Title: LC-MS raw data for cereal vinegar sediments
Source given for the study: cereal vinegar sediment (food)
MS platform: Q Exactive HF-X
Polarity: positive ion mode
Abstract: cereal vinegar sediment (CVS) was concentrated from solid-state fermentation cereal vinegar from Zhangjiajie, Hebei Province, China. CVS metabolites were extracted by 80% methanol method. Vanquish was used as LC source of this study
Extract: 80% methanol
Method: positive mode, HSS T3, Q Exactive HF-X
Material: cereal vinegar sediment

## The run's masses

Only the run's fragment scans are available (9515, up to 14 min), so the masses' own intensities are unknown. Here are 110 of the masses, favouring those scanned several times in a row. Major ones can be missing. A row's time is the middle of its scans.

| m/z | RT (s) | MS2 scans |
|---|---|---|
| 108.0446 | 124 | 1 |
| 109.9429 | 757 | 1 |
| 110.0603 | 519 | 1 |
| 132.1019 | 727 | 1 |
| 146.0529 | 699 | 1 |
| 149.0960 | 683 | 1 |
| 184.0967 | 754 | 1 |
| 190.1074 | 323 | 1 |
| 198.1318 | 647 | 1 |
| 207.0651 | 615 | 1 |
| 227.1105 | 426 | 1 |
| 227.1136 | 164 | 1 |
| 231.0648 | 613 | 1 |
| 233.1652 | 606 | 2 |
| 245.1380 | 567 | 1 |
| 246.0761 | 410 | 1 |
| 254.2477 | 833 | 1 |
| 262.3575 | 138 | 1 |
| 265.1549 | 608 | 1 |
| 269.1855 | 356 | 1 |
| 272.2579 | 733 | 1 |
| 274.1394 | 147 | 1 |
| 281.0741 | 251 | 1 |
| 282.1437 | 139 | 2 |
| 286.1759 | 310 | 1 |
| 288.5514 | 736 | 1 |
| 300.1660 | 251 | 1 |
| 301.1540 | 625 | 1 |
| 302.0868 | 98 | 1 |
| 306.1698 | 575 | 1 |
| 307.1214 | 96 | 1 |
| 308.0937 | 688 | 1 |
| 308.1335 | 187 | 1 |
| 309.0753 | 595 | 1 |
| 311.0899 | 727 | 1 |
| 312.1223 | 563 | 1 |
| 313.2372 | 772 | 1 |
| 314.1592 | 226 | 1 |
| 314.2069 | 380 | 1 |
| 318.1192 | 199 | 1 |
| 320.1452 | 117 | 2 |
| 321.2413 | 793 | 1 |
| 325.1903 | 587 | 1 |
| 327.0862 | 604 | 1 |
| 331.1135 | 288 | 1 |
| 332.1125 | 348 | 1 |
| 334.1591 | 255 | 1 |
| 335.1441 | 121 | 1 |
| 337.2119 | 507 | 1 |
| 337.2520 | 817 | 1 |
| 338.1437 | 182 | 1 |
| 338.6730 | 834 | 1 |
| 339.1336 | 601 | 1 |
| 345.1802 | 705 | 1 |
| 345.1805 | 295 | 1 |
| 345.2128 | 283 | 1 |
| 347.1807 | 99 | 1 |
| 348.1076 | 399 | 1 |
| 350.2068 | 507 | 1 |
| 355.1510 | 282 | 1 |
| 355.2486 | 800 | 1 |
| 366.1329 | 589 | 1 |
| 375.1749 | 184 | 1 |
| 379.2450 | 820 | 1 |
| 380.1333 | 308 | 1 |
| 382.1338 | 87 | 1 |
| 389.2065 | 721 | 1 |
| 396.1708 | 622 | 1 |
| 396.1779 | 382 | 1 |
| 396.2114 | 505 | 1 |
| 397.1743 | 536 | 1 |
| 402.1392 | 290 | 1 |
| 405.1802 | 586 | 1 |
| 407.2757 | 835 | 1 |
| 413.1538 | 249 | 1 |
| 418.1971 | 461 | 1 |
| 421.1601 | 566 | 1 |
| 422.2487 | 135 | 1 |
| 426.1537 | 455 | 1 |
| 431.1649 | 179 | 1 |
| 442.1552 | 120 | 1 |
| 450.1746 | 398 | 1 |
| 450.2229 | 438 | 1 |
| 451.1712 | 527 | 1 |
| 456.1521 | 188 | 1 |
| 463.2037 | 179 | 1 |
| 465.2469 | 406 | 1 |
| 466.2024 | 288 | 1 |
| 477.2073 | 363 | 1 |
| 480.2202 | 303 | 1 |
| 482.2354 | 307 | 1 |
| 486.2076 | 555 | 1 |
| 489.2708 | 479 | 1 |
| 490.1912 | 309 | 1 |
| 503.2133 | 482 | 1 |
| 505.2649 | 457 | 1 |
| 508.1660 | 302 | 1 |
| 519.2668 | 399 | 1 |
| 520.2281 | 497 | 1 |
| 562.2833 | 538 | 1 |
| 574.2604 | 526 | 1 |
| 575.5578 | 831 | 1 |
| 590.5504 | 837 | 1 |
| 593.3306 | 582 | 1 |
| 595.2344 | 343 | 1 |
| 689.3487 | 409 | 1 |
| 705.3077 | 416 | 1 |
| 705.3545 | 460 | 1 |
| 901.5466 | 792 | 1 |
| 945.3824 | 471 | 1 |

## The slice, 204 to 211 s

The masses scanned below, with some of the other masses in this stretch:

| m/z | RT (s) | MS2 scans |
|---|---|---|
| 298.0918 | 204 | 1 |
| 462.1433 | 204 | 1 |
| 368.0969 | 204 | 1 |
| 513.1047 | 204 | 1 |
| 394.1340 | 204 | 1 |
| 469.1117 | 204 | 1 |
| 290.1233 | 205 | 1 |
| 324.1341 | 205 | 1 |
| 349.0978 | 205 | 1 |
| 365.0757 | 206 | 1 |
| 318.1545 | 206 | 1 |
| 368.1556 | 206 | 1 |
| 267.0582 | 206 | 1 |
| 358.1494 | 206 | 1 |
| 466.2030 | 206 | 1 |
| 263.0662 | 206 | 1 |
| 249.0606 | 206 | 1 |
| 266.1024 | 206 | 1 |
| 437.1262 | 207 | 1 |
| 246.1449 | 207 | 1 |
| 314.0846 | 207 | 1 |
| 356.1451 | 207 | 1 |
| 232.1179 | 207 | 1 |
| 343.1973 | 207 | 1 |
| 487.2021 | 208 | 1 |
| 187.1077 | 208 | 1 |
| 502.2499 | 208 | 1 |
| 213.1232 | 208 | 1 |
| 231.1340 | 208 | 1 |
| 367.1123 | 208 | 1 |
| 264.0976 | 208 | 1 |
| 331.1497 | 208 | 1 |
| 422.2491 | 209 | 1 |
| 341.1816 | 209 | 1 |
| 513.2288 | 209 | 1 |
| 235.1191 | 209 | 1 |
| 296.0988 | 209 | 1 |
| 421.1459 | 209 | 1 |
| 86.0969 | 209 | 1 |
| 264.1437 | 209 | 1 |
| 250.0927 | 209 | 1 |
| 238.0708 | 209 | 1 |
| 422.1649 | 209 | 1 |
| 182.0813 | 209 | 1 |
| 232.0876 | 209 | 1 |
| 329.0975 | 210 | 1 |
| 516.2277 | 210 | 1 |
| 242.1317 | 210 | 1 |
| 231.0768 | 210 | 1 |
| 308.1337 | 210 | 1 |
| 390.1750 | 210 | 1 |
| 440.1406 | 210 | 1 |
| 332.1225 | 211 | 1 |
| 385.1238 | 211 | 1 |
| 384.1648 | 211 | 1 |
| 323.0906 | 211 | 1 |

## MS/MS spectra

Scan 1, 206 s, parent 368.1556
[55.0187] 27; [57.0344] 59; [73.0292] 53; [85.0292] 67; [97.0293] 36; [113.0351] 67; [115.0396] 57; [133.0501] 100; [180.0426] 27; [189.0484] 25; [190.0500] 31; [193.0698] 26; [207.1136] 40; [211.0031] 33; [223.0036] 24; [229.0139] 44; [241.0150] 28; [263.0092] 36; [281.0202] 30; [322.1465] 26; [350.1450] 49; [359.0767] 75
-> Small ions: 133.0501 C5H9O4+, 115.0396 C5H7O3+, 113.0351 C4H5N2O2+, 97.0293 C5H5O2+, 85.0292 C4H5O2+, 73.0292 C3H5O2+, 55.0187 C3H3O+.

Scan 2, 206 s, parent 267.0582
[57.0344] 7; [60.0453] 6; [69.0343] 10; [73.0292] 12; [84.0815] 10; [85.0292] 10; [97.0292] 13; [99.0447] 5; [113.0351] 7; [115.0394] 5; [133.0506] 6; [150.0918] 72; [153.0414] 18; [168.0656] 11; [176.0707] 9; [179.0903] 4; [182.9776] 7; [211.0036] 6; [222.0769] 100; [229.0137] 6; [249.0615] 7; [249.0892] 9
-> Small ions: 113.0351 C4H5N2O2+, 99.0447 C5H7O2+, 97.0292 C5H5O2+, 85.0292 C4H5O2+, 84.0815 C5H10N+, 73.0292 C3H5O2+, 69.0343 C4H5O+.

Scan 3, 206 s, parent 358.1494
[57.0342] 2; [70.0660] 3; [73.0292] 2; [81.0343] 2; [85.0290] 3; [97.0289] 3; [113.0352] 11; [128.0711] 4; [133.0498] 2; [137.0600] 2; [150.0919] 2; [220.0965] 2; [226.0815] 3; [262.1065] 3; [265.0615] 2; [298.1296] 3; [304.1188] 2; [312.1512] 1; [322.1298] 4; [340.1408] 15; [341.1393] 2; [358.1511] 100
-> Ion formula C16H24NO8+; adduct and structure open. Confidence 0.99.
Peak formulas, by exact mass:
57.0342 C3H5O+
70.0660 C4H8N+
73.0292 C3H5O2+
81.0343 C5H5O+
85.0290 C4H5O2+
97.0289 C5H5O2+
128.0711 C6H10NO2+
133.0498 C5H9O4+
137.0600 C8H9O2+
150.0919 C9H12NO+
298.1296 C14H20NO6+
304.1188 C16H18NO5+
322.1298 C16H20NO6+
340.1408 C16H22NO7+
358.1511 precursor

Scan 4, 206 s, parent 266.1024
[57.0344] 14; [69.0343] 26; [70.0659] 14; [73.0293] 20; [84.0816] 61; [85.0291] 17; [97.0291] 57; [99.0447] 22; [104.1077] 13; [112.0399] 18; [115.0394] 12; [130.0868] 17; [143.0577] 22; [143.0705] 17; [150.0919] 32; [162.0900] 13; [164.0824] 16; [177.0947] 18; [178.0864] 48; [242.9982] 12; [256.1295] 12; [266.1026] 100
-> Ion formula probably C13H16NO5+. Confidence 0.84.
Peak formulas, by exact mass:
57.0344 C3H5O+
69.0343 C4H5O+
70.0659 C4H8N+
73.0293 C3H5O2+
84.0816 C5H10N+
85.0291 C4H5O2+
97.0291 C5H5O2+
99.0447 C5H7O2+
112.0399 C5H6NO2+
115.0394 C5H7O3+
130.0868 C6H12NO2+
143.0705 C7H11O3+
150.0919 C9H12NO+
178.0864 C10H12NO2+
266.1026 precursor

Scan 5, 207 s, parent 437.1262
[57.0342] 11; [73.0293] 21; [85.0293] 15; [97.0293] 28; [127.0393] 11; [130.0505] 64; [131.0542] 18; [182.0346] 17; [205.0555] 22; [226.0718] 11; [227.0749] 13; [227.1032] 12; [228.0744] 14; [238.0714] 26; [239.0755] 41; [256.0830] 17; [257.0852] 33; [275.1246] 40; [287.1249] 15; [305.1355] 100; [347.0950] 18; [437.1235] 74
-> Small ions: 130.0505 C5H8NO3+, 127.0393 C6H7O3+, 97.0293 C5H5O2+, 85.0293 C4H5O2+, 73.0293 C3H5O2+, 57.0342 C3H5O+.

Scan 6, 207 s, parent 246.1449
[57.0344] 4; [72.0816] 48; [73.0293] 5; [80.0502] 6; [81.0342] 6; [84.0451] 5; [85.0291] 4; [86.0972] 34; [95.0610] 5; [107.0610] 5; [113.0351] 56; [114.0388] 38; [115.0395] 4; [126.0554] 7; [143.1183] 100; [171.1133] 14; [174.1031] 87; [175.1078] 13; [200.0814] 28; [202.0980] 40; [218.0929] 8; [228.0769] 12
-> C10H20N3O4+; most likely C10H19N3O4 as [M+H]+. No structure assigned. Confidence 0.99.
Peak formulas, by exact mass:
57.0344 C3H5O+
72.0816 C4H10N+
73.0293 C3H5O2+
80.0502 C5H6N+
81.0342 C5H5O+
84.0451 C4H6NO+
86.0972 C5H12N+
95.0610 C5H7N2+
107.0610 C6H7N2+
113.0351 C4H5N2O2+
126.0554 C6H8NO2+
143.1183 C7H15N2O+
171.1133 C8H15N2O2+
174.1031 C10H12N3+

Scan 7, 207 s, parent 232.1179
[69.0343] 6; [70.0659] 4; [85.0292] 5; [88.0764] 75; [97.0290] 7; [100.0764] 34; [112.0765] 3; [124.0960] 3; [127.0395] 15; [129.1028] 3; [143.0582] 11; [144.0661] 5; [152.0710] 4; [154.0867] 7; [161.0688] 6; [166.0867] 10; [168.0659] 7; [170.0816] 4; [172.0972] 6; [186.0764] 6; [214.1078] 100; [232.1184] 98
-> Ion formula C10H18NO5+; adduct and structure open. Confidence 1.00.
Peak formulas, by exact mass:
69.0343 C4H5O+
85.0292 C4H5O2+
88.0764 C4H10NO+
97.0290 C5H5O2+
100.0764 C5H10NO+
127.0395 C6H7O3+
144.0661 C6H10NO3+
154.0867 C8H12NO2+
166.0867 C9H12NO2+
168.0659 C8H10NO3+
172.0972 C8H14NO3+
186.0764 C8H12NO4+
214.1078 C10H16NO4+
232.1184 precursor

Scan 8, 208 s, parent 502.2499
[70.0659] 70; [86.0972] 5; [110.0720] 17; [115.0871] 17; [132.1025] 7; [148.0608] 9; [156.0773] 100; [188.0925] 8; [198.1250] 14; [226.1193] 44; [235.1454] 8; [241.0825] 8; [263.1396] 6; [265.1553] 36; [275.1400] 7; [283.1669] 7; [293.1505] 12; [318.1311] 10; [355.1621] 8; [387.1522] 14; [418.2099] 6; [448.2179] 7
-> C21H36N5O9+; most likely C21H35N5O9 as [M+H]+. No structure assigned. Confidence 0.98.
Peak formulas, by exact mass:
70.0659 C4H8N+
86.0972 C5H12N+
110.0720 C5H8N3+
115.0871 C5H11N2O+
132.1025 C6H14NO2+
148.0608 C5H10NO4+
156.0773 C6H10N3O2+
188.0925 C8H14NO4+
198.1250 C9H16N3O2+
226.1193 C10H16N3O3+
235.1454 C13H19N2O2+
241.0825 C10H13N2O5+
263.1396 C14H19N2O3+
265.1553 C14H21N2O3+
275.1400 C15H19N2O3+
283.1669 C14H23N2O4+
293.1505 C15H21N2O4+
318.1311 C12H20N3O7+
355.1621 C15H23N4O6+
387.1522 C15H23N4O8+

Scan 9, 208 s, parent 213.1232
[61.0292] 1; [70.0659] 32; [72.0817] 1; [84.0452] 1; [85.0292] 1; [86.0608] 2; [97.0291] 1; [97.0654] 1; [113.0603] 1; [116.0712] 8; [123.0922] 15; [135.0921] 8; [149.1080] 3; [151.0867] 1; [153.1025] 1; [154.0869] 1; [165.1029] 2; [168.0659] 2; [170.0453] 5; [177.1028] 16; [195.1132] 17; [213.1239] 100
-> Ion formula C10H17N2O3+; adduct and structure open. Confidence 0.99.
Peak formulas, by exact mass:
70.0659 C4H8N+
84.0452 C4H6NO+
86.0608 C4H8NO+
116.0712 C5H10NO2+
123.0922 C7H11N2+
135.0921 C8H11N2+
149.1080 C9H13N2+
153.1025 C8H13N2O+
165.1029 C9H13N2O+
168.0659 C8H10NO3+
177.1028 C10H13N2O+
195.1132 C10H15N2O2+
213.1239 precursor

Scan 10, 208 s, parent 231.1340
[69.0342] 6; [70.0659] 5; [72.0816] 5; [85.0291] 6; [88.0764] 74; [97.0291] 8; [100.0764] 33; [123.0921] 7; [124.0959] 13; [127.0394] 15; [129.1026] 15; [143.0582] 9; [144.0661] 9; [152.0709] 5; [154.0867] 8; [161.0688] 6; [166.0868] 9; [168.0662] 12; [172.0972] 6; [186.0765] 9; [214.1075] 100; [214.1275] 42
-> Ion formula C10H19N2O4+; adduct and structure open. Confidence 0.99.
Peak formulas, by exact mass:
69.0342 C4H5O+
70.0659 C4H8N+
72.0816 C4H10N+
85.0291 C4H5O2+
88.0764 C4H10NO+
97.0291 C5H5O2+
100.0764 C5H10NO+
123.0921 C7H11N2+
127.0394 C6H7O3+
129.1026 C6H13N2O+
144.0661 C6H10NO3+
152.0709 C8H10NO2+
154.0867 C8H12NO2+
166.0868 C9H12NO2+
168.0662 C8H10NO3+
172.0972 C8H14NO3+
186.0765 C8H12NO4+
214.1075 C10H16NO4+

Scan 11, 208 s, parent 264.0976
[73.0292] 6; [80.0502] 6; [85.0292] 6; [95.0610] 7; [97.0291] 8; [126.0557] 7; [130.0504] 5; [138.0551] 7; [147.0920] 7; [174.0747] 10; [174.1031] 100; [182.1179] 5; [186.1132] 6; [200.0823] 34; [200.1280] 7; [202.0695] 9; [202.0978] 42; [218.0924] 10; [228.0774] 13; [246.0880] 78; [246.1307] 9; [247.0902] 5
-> C12H14N3O4+; most likely C12H13N3O4 as [M+H]+. No structure assigned. Confidence 0.92.
Chance of each structure for C12H13N3O4 [M+H]+:
O=Cc1ccc(CO)n1C(Cc1cnc[nH]1)C(=O)O (in silico) 15%
something else 85%
Peak formulas, by exact mass:
73.0292 C3H5O2+
80.0502 C5H6N+
85.0292 C4H5O2+
95.0610 C5H7N2+
97.0291 C5H5O2+
126.0557 C6H8NO2+
130.0504 C5H8NO3+
138.0551 C7H8NO2+
147.0920 C9H11N2+
174.1031 C10H12N3+
200.0823 C11H10N3O+
202.0978 C11H12N3O+
218.0924 C11H12N3O2+
228.0774 C12H10N3O2+
246.0880 C12H12N3O3+

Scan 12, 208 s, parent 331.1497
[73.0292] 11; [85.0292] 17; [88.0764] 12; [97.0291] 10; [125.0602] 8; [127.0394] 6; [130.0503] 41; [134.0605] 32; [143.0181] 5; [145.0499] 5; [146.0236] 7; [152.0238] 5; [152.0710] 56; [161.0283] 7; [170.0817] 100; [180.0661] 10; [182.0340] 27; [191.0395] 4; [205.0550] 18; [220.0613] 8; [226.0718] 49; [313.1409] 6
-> Ion formula C14H23N2O7+; adduct and structure open. Confidence 0.98.
Peak formulas, by exact mass:
73.0292 C3H5O2+
85.0292 C4H5O2+
88.0764 C4H10NO+
97.0291 C5H5O2+
125.0602 C7H9O2+
127.0394 C6H7O3+
130.0503 C5H8NO3+
134.0605 C8H8NO+
145.0499 C6H9O4+
152.0710 C8H10NO2+
170.0817 C8H12NO3+
180.0661 C9H10NO3+
220.0613 C11H10NO4+
226.0718 C10H12NO5+
313.1409 C14H21N2O6+

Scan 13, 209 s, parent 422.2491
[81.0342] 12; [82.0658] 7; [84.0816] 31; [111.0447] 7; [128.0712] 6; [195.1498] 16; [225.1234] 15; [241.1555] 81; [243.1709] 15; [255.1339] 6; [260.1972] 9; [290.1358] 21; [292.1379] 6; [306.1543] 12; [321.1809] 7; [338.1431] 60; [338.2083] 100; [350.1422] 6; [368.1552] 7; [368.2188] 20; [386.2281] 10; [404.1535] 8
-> C18H36N3O8+; most likely C18H35N3O8 as [M+H]+. No structure assigned. Confidence 0.90. Likely class: Carboxylic acids and derivatives.
Peak formulas, by exact mass:
81.0342 C5H5O+
82.0658 C5H8N+
84.0816 C5H10N+
111.0447 C6H7O2+
128.0712 C6H10NO2+
195.1498 C11H19N2O+
225.1234 C11H17N2O3+
241.1555 C12H21N2O3+
243.1709 C12H23N2O3+
260.1972 C12H26N3O3+
290.1358 C11H20N3O6+
338.2083 C17H28N3O4+
368.2188 C18H30N3O5+

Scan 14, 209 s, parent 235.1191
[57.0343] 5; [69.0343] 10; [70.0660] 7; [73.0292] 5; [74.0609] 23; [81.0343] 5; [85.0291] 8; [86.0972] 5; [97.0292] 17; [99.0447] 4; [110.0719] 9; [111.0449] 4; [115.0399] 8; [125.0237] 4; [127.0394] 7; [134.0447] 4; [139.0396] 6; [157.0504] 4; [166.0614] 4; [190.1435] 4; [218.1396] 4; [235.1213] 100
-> Small ions: 166.0614 C7H8N3O2+, 115.0399 C5H7O3+, 110.0719 C5H8N3+, 99.0447 C5H7O2+, 86.0972 C5H12N+, 85.0291 C4H5O2+, 74.0609 C3H8NO+, 73.0292 C3H5O2+, 70.0660 C4H8N+, 69.0343 C4H5O+, 57.0343 C3H5O+. Formula candidates: C11H15N4O2+, score 0.12.

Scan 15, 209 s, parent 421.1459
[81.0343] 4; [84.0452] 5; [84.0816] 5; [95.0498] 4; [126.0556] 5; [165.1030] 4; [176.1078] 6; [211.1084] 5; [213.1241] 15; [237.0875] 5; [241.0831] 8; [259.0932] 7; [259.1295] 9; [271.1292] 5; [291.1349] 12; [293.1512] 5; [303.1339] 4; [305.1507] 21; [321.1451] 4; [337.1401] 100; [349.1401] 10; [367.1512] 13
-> Small ions: 84.0816 C5H10N+.

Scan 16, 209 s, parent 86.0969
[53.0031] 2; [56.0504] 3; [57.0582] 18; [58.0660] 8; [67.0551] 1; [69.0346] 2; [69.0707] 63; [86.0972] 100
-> Mass differences fit NH3 to 69.0707, C2H4 to 58.0660. Small ions: 69.0707 C5H9+, 58.0660 C3H8N+.

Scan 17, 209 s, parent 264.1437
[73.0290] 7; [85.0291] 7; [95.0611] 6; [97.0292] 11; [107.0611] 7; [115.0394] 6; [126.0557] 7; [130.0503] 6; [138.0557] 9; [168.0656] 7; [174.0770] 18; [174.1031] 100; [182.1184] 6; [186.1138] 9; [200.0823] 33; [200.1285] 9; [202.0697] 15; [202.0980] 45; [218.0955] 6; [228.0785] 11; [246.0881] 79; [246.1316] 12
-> Ion formula probably C11H22NO6+. This scan alone may not settle the call. Some main peaks are unassigned, so the spectrum may be mixed.

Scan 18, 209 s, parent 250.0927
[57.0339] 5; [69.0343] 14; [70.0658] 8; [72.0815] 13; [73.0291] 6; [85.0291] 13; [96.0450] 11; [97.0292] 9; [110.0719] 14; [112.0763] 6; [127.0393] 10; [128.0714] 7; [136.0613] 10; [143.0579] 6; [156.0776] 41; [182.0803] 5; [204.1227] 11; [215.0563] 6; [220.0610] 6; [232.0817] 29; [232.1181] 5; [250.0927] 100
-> Mass differences fit H2O + NH3 to 215.0563. Small ions: 156.0776 C6H10N3O2+, 128.0714 C6H10NO2+, 127.0393 C6H7O3+, 112.0763 C6H10NO+, 110.0719 C5H8N3+, 97.0292 C5H5O2+, 96.0450 C5H6NO+, 85.0291 C4H5O2+, 73.0291 C3H5O2+, 72.0815 C4H10N+, 70.0658 C4H8N+, 69.0343 C4H5O+, 57.0339 C3H5O+.

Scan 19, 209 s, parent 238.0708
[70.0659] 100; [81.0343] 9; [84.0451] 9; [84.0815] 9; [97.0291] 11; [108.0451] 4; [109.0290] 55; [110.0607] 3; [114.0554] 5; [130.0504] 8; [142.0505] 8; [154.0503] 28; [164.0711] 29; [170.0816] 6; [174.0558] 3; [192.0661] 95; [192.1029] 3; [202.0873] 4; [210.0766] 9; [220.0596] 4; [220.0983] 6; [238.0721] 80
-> Ion formula C11H12NO5+; adduct and structure open. Confidence 1.00.
Peak formulas, by exact mass:
70.0659 C4H8N+
81.0343 C5H5O+
84.0451 C4H6NO+
97.0291 C5H5O2+
109.0290 C6H5O2+
114.0554 C5H8NO2+
130.0504 C5H8NO3+
142.0505 C6H8NO3+
154.0503 C7H8NO3+
164.0711 C9H10NO2+
192.0661 C10H10NO3+
210.0766 C10H12NO4+
238.0721 precursor

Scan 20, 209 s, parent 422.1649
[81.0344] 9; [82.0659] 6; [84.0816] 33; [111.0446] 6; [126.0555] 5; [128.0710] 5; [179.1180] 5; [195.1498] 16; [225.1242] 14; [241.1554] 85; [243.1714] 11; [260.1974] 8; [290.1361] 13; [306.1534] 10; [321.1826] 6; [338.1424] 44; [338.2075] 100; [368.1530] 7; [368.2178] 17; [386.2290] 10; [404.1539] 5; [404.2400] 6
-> Small ions: 126.0555 C6H8NO2+, 111.0446 C6H7O2+, 84.0816 C5H10N+, 82.0659 C5H8N+, 81.0344 C5H5O+.

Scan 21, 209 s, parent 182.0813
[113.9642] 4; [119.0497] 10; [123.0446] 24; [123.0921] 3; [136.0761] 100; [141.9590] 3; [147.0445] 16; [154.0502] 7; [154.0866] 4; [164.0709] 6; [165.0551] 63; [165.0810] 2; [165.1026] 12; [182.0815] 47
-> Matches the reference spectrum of Tyrosine. Formula C9H11NO3, ion [M+H]+, structure NC(Cc1ccc(O)cc1)C(=O)O. Belongs to Organic acids and derivatives / Carboxylic acids and derivatives.
Peak formulas, by exact mass:
119.0497 C8H7O+
123.0446 C7H7O2+
136.0761 C8H10NO+
147.0445 C9H7O2+
165.0551 C9H9O3+
182.0815 precursor

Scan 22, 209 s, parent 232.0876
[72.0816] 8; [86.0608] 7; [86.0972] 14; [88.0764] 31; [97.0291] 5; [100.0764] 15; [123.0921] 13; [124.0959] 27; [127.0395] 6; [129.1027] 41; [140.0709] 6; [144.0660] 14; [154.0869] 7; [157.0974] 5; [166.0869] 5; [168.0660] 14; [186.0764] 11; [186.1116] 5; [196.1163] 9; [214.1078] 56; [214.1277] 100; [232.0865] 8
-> Small ions: 154.0869 C8H12NO2+, 129.1027 C6H13N2O+.

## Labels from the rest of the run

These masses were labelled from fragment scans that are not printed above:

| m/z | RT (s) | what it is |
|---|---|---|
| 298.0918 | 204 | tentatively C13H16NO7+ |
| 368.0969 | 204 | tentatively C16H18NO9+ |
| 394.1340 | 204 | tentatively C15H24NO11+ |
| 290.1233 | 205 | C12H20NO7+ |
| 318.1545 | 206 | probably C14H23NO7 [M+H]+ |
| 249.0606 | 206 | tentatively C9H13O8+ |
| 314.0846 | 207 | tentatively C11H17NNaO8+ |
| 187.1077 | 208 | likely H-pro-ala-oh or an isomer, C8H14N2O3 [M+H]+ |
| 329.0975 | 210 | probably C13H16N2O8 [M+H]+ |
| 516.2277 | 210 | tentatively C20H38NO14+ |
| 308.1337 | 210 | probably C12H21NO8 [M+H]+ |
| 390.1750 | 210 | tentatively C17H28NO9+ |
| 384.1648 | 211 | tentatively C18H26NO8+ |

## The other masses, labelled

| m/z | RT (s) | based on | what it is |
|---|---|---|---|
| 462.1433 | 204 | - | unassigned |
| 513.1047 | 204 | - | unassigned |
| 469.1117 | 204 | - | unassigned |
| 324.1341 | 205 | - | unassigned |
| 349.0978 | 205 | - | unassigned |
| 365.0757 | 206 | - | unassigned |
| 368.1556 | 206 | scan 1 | unassigned |
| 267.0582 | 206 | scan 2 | unassigned |
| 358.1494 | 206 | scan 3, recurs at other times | C16H24NO8+ (perhaps background, or a peak's tail) |
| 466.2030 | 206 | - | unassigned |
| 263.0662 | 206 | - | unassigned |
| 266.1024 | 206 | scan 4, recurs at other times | tentatively C13H16NO5+ (perhaps background, or a peak's tail) |
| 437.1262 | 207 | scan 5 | unassigned |
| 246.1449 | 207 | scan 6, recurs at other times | probably C10H19N3O4 [M+H]+ (perhaps background, or a peak's tail) |
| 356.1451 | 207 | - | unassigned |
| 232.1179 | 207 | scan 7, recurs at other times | C10H18NO5+ (perhaps background, or a peak's tail) |
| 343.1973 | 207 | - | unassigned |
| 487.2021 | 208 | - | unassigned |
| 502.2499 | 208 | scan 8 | probably C21H35N5O9 [M+H]+ |
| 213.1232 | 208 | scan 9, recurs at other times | C10H17N2O3+ (perhaps background, or a peak's tail) |
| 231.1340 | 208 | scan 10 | C10H19N2O4+ |
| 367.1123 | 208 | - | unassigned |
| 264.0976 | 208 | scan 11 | probably C12H13N3O4 [M+H]+ |
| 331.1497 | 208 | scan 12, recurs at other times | C14H23N2O7+ (perhaps background, or a peak's tail) |
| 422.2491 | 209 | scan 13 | probably C18H35N3O8 [M+H]+ |
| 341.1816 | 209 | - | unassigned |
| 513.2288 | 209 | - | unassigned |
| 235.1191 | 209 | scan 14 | unassigned |
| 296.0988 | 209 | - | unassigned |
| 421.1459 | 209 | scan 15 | unassigned |
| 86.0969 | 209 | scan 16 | unassigned |
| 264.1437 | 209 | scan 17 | tentatively C11H22NO6+ (the spectrum may be mixed) |
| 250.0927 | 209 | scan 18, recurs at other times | unassigned (perhaps background, or a peak's tail) |
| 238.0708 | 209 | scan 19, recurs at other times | C11H12NO5+ (perhaps background, or a peak's tail) |
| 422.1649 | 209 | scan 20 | unassigned |
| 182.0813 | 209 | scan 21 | putatively Tyrosine, C9H11NO3 [M+H]+ |
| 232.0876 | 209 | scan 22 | unassigned |
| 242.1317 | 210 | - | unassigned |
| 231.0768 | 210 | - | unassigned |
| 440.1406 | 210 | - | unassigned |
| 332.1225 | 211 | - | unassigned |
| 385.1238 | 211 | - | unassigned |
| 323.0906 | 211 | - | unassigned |